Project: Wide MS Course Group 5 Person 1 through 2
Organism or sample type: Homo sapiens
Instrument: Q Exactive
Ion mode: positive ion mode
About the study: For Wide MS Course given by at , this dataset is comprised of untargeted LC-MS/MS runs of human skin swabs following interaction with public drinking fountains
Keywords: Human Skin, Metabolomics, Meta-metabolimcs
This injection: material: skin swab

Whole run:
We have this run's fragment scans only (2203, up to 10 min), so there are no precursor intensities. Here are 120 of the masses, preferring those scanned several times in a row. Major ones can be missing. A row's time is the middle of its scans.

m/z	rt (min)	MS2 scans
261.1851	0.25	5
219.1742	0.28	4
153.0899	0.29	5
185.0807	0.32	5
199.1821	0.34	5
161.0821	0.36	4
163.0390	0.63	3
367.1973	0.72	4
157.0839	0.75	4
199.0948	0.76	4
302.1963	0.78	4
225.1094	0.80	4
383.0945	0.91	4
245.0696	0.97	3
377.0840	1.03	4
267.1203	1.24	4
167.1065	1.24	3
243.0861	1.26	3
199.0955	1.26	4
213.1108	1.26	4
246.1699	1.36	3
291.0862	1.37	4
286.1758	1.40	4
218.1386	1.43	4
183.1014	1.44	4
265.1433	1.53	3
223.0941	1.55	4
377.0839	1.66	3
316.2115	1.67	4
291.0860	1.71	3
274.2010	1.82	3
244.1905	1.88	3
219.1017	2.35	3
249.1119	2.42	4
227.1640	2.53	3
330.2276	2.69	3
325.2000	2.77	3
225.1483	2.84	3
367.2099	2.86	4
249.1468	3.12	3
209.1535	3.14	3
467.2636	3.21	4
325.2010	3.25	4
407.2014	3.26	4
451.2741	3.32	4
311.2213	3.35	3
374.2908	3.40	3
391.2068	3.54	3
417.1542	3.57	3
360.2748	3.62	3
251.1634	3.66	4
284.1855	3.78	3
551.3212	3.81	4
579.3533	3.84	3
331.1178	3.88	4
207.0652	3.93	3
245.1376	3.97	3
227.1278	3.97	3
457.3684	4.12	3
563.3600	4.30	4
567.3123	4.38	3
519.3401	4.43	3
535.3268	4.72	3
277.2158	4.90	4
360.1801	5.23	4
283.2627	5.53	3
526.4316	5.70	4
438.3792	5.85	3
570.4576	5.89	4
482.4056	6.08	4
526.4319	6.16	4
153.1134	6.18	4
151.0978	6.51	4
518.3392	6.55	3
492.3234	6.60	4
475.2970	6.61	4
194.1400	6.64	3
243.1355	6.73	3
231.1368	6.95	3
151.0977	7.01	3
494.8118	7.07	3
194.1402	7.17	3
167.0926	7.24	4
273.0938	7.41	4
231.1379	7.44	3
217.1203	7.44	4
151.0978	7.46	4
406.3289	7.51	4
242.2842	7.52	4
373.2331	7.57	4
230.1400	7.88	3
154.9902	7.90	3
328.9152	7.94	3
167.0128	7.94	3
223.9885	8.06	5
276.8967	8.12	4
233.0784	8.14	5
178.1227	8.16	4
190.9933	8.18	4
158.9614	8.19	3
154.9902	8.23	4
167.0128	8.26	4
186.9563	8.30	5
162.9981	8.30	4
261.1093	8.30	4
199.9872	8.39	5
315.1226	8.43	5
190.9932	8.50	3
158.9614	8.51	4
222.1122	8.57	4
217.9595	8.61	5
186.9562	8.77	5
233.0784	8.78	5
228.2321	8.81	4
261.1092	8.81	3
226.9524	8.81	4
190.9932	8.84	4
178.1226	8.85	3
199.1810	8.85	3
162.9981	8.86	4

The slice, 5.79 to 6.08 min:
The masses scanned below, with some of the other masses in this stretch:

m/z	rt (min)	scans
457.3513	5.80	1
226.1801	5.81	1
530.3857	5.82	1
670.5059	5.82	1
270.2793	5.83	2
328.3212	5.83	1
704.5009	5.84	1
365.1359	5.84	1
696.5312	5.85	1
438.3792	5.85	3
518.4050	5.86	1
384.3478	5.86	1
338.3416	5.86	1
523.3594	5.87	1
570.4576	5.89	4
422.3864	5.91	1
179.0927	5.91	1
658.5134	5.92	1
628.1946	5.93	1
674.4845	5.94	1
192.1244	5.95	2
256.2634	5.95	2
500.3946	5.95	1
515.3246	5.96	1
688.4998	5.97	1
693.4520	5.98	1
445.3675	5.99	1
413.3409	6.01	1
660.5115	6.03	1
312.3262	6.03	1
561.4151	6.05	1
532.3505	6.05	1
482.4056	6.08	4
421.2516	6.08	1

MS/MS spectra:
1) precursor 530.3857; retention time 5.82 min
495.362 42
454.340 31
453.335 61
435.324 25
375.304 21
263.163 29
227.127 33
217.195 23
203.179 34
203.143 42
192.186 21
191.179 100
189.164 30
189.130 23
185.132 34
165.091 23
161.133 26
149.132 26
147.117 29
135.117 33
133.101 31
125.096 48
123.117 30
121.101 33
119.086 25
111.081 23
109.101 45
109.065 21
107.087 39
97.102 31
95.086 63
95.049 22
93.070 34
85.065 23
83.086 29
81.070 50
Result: Best ion formula, uncertain: C32H52NO5+. (p = 0.56).
Peaks: m/z 81.070 C6H9+; m/z 83.086 C6H11+; m/z 85.065 C5H9O+; m/z 93.070 C7H9+; m/z 95.049 C6H7O+; m/z 95.086 C7H11+; m/z 97.102 C7H13+; m/z 109.065 C7H9O+; m/z 109.101 C8H13+; m/z 111.081 C7H11O+; m/z 119.086 C9H11+; m/z 123.117 C9H15+; m/z 135.117 C10H15+; m/z 147.117 C11H15+; m/z 149.132 C11H17+; m/z 161.133 C12H17+; m/z 165.091 C10H13O2+; m/z 185.132 C14H17+; m/z 189.164 C14H21+; m/z 191.179 C14H23+; m/z 203.143 C14H19O+; m/z 203.179 C15H23+; m/z 217.195 C16H25+; m/z 227.127 C12H19O4+; m/z 263.163 C16H23O3+; m/z 435.324 C30H43O2+; m/z 453.335 C30H45O3+ (loss of C2H7NO2)

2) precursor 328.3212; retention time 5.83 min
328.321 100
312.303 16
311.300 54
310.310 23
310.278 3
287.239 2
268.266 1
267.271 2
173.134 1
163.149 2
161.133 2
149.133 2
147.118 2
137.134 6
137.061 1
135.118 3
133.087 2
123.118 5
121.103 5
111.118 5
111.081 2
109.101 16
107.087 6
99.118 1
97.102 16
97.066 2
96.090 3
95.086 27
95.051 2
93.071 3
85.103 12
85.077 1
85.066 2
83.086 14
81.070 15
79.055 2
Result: Best ion formula, uncertain: C20H42NO2+. This spectrum alone may not be enough to confirm it. (p = 0.54).
Peaks: m/z 81.070 C6H9+; m/z 83.086 C6H11+; m/z 95.086 C7H11+; m/z 97.102 C7H13+; m/z 109.101 C8H13+; m/z 310.310 C20H40NO+ (loss of H2O); m/z 328.321 C20H42NO2+ (precursor)

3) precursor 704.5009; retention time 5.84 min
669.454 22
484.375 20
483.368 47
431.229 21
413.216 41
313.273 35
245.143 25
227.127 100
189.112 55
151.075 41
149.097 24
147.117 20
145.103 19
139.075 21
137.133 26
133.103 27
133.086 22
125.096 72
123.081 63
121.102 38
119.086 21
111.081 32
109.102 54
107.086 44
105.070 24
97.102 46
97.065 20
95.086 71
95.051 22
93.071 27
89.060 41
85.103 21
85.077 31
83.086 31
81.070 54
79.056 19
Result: Fragments with one fitting formula: 149.097 C10H13O+, 147.117 C11H15+, 137.133 C10H17+, 119.086 C9H11+, 111.081 C7H11O+, 109.102 C8H13+, 107.086 C8H11+, 105.070 C8H9+, 97.102 C7H13+, 97.065 C6H9O+, 95.086 C7H11+, 93.071 C7H9+, 89.060 C4H9O2+, 85.077 C4H9N2+, 83.086 C6H11+, 81.070 C6H9+. Possible markers: 89.060 (polyethylene glycol unit).

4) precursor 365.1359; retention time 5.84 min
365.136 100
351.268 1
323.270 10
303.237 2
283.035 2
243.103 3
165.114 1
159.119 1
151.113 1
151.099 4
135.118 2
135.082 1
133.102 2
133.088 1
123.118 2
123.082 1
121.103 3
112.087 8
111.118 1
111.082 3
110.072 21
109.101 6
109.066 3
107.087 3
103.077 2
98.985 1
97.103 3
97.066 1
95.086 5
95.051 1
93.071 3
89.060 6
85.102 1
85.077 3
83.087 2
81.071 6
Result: Best ion formula, uncertain: C20H22NaO5+.

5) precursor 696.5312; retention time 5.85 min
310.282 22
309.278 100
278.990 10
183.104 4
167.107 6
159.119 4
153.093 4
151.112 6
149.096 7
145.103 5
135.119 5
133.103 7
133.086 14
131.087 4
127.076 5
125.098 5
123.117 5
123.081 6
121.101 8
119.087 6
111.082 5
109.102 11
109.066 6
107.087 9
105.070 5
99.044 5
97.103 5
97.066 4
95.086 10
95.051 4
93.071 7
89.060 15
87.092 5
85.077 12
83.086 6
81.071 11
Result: Fragments with one fitting formula: 151.112 C10H15O+, 149.096 C10H13O+, 109.102 C8H13+, 105.070 C8H9+, 99.044 C5H7O2+, 95.086 C7H11+, 89.060 C4H9O2+, 85.077 C4H9N2+, 83.086 C6H11+, 81.071 C6H9+. Possible markers: 89.060 (polyethylene glycol unit).

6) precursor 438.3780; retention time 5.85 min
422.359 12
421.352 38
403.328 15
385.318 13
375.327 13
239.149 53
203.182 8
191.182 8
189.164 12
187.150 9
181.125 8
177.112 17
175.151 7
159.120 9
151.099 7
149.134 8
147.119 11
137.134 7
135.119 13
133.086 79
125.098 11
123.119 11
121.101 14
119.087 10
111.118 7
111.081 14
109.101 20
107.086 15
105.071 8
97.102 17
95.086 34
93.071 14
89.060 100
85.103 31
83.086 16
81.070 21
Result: Best ion formula, uncertain: C23H52NO6+. (p = 0.62).
Peaks: m/z 81.070 C6H9+; m/z 83.086 C6H11+; m/z 95.086 C7H11+; m/z 97.102 C7H13+; m/z 107.086 C8H11+; m/z 109.101 C8H13+; m/z 111.081 C7H11O+; m/z 189.164 C14H21+; m/z 239.149 C10H23O6+; m/z 421.352 C23H49O6+ (loss of NH3)
Chance of each structure for C23H48O6 [M+NH4]+: 33% 2-[2-[2-[2-(2-tridecoxyethoxy)ethoxy]ethoxy]ethoxy]ethanol, CCCCCCCCCCCCCOCCOCCOCCOCCOCCO; 67% not listed

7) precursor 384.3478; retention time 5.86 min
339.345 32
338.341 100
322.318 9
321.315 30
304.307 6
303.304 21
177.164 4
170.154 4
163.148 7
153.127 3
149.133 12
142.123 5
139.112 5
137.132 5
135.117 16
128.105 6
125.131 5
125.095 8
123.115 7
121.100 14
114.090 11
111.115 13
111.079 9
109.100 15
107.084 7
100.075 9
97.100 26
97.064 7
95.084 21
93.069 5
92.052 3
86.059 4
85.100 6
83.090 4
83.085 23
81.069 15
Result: Likely formula C23H45NO3 ([M+H]+, ion C23H46NO3+). A better scan would help confirm this. (p = 0.80).
Peaks: m/z 81.069 C6H9+; m/z 83.085 C6H11+; m/z 85.100 C6H13+; m/z 135.117 C10H15+; m/z 137.132 C10H17+; m/z 139.112 C9H15O+; m/z 142.123 C8H16NO+; m/z 149.133 C11H17+; m/z 163.148 C12H19+; m/z 177.164 C13H21+; m/z 303.304 C22H39+; m/z 321.315 C22H41O+ (loss of CH5NO2); m/z 338.341 C22H44NO+ (loss of CH2O2)
Chance of each structure for C23H45NO3 [M+H]+: 11% 23-amino-23-oxotricosanoic acid, NC(=O)CCCCCCCCCCCCCCCCCCCCCC(=O)O; 89% not listed

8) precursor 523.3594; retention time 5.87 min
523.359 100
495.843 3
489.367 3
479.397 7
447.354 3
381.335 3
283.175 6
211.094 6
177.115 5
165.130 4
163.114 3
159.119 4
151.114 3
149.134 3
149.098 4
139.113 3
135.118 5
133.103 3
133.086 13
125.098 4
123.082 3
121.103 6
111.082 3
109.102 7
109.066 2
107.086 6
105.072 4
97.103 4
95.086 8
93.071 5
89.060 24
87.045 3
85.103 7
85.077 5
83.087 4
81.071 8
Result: Best ion formula, uncertain: C28H52NaO7+. This ion alone may not settle the call.

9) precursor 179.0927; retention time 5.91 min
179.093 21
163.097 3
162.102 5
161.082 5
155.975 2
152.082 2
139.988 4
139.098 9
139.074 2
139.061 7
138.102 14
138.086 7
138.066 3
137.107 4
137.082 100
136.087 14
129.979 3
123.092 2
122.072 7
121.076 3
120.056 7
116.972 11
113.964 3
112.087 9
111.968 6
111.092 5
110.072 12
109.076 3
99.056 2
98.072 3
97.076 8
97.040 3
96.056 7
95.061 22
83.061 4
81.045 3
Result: Likely formula C8H10N4O ([M+H]+, ion C8H11N4O+). (p = 0.84).
Peaks: m/z 95.061 C5H7N2+ (loss of C3H4N2O); m/z 96.056 C4H6N3+ (loss of C4H5NO); m/z 97.076 C5H9N2+ (loss of C3H2N2O); m/z 110.072 C5H8N3+ (loss of C3H3NO); m/z 111.092 C6H11N2+ (loss of C2N2O); m/z 112.087 C5H10N3+ (loss of C3HNO); m/z 120.056 C6H6N3+ (loss of C2H5NO); m/z 122.072 C6H8N3+ (loss of C2H3NO); m/z 136.087 C7H10N3+ (loss of HNCO); m/z 137.082 C6H9N4+ (loss of C2H2O); m/z 139.061 C5H7N4O+ (loss of C3H4); m/z 161.082 C8H9N4+ (loss of H2O); m/z 179.093 C8H11N4O+ (precursor)

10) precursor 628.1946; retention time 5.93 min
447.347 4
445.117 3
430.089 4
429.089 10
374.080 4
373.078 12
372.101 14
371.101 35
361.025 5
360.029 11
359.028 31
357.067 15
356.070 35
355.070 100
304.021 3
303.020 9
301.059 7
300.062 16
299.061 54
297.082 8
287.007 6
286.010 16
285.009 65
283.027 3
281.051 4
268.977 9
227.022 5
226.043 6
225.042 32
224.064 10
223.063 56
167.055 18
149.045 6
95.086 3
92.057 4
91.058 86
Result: Likely siloxane background ion. (p = 0.95)

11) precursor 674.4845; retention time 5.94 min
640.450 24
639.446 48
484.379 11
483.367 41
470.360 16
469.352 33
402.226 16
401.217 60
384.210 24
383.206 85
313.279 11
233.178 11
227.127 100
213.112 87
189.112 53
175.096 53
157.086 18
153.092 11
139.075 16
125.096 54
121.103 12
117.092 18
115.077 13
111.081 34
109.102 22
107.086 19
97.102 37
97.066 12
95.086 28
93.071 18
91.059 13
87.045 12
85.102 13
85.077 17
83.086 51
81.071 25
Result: Best ion formula, uncertain: C36H68NO10+.
Peaks: m/z 81.071 C6H9+; m/z 83.086 C6H11+; m/z 95.086 C7H11+; m/z 97.102 C7H13+; m/z 107.086 C8H11+; m/z 109.102 C8H13+; m/z 111.081 C7H11O+; m/z 139.075 C8H11O2+; m/z 157.086 C8H13O3+; m/z 175.096 C8H15O4+; m/z 189.112 C9H17O4+; m/z 213.112 C11H17O4+; m/z 227.127 C12H19O4+; m/z 233.178 C15H23NO+•; m/z 401.217 C20H33O8+; m/z 402.226 C20H34O8+•; m/z 469.352 C27H49O6+; m/z 483.367 C28H51O6+; m/z 639.446 C36H63O9+ (loss of H2O + NH3)

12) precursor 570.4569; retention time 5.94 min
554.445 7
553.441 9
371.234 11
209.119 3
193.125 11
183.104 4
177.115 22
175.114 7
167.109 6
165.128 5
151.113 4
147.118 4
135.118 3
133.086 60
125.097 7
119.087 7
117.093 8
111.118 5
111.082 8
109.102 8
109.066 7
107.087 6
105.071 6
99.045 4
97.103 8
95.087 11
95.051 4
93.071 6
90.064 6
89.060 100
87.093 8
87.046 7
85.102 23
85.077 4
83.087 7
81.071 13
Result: Ion formula C29H64NO9+; adduct and structure open. (p = 0.93). Likely class: Organooxygen compounds. A better scan would help confirm this.
Peaks: m/z 81.071 C6H9+; m/z 85.102 C6H13+; m/z 89.060 C4H9O2+; m/z 107.087 C8H11+; m/z 109.066 C7H9O+; m/z 111.118 C8H15+; m/z 165.128 C11H17O+; m/z 177.115 C11H15NO+•

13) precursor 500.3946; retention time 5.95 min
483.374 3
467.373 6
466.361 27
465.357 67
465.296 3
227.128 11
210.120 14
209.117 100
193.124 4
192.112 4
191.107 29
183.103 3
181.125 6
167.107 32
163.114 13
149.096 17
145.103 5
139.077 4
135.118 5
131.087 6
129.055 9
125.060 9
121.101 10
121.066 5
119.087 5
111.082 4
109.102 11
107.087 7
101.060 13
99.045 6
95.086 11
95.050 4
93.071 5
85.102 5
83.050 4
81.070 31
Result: Likely formula C28H50O6 ([M+NH4]+, ion C28H54NO6+). (p = 0.98).
Peaks: m/z 81.070 C6H9+; m/z 95.086 C7H11+; m/z 101.060 C5H9O2+; m/z 109.102 C8H13+; m/z 125.060 C7H9O2+; m/z 129.055 C6H9O3+; m/z 149.096 C10H13O+; m/z 167.107 C10H15O2+; m/z 191.107 C12H15O2+; m/z 209.117 C12H17O3+; m/z 227.128 C12H19O4+; m/z 465.357 C28H49O5+ (loss of H2O + NH3)

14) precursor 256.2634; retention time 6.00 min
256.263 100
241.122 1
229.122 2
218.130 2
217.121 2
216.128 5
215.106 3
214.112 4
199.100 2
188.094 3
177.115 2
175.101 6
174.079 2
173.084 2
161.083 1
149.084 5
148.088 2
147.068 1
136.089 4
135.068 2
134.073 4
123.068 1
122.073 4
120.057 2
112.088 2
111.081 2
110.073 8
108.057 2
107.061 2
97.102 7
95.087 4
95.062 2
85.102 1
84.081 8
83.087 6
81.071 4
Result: Ion formula C16H34NO+; adduct and structure open.

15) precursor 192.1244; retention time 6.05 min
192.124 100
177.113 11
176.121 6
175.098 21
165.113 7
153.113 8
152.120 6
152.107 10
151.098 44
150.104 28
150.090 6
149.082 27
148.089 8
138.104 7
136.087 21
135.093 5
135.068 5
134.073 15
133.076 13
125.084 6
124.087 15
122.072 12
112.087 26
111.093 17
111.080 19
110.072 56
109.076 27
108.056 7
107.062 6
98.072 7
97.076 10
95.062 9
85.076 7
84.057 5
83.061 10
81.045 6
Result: Ion formula C9H14N5+; adduct and structure open. (p = 0.96).
Peaks: m/z 81.045 C4H5N2+; m/z 83.061 C4H7N2+; m/z 85.076 C4H9N2+; m/z 97.076 C5H9N2+ (loss of C4H5N3); m/z 98.072 C4H8N3+ (loss of C5H6N2); m/z 108.056 C5H6N3+ (loss of C4H8N2); m/z 109.076 C6H9N2+ (loss of C3H5N3); m/z 110.072 C5H8N3+ (loss of C4H6N2); m/z 112.087 C5H10N3+ (loss of C4H4N2); m/z 122.072 C6H8N3+ (loss of C3H6N2); m/z 124.087 C6H10N3+ (loss of C3H4N2); m/z 133.076 C8H9N2+ (loss of CH5N3); m/z 136.087 C7H10N3+ (loss of C2H4N2); m/z 149.082 C7H9N4+ (loss of C2H5N); m/z 150.090 C7H10N4+•; m/z 151.098 C7H11N4+ (loss of C2H3N); m/z 153.113 C7H13N4+ (loss of C2HN); m/z 165.113 C8H13N4+ (loss of HCN); m/z 175.098 C9H11N4+ (loss of NH3); m/z 192.124 C9H14N5+ (precursor)

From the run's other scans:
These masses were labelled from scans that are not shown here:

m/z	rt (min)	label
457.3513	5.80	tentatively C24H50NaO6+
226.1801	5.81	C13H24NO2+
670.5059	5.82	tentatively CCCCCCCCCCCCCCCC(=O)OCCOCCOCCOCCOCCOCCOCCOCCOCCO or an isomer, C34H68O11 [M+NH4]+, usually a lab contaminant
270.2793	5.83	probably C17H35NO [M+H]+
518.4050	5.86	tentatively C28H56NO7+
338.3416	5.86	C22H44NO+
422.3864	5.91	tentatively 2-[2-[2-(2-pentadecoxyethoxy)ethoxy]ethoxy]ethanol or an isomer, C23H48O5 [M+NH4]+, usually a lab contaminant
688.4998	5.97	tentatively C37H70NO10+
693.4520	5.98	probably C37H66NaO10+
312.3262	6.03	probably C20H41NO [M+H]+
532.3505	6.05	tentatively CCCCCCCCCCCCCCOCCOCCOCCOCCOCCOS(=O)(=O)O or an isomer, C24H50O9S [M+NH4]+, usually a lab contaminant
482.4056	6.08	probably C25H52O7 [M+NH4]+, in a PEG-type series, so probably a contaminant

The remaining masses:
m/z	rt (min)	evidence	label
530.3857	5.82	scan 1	tentatively C32H52NO5+
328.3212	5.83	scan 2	tentatively C20H42NO2+
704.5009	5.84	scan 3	unknown
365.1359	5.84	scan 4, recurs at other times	tentatively C20H22NaO5+ (perhaps background, or a peak's tail)
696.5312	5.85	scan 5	unknown
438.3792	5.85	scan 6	tentatively C23H52NO6+, in a PEG-type series, so probably a contaminant
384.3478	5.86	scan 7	probably C23H45NO3 [M+H]+
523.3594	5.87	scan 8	tentatively C28H52NaO7+
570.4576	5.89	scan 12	probably C29H64NO9+, in a PEG-type series, so probably a contaminant
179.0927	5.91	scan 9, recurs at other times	probably C8H10N4O [M+H]+ (perhaps background, or a peak's tail)
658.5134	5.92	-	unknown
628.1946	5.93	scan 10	probably a siloxane background ion
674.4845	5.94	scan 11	tentatively C36H68NO10+
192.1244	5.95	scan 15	C9H14N5+
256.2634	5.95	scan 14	probably C16H34NO+
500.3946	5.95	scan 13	probably C28H50O6 [M+NH4]+
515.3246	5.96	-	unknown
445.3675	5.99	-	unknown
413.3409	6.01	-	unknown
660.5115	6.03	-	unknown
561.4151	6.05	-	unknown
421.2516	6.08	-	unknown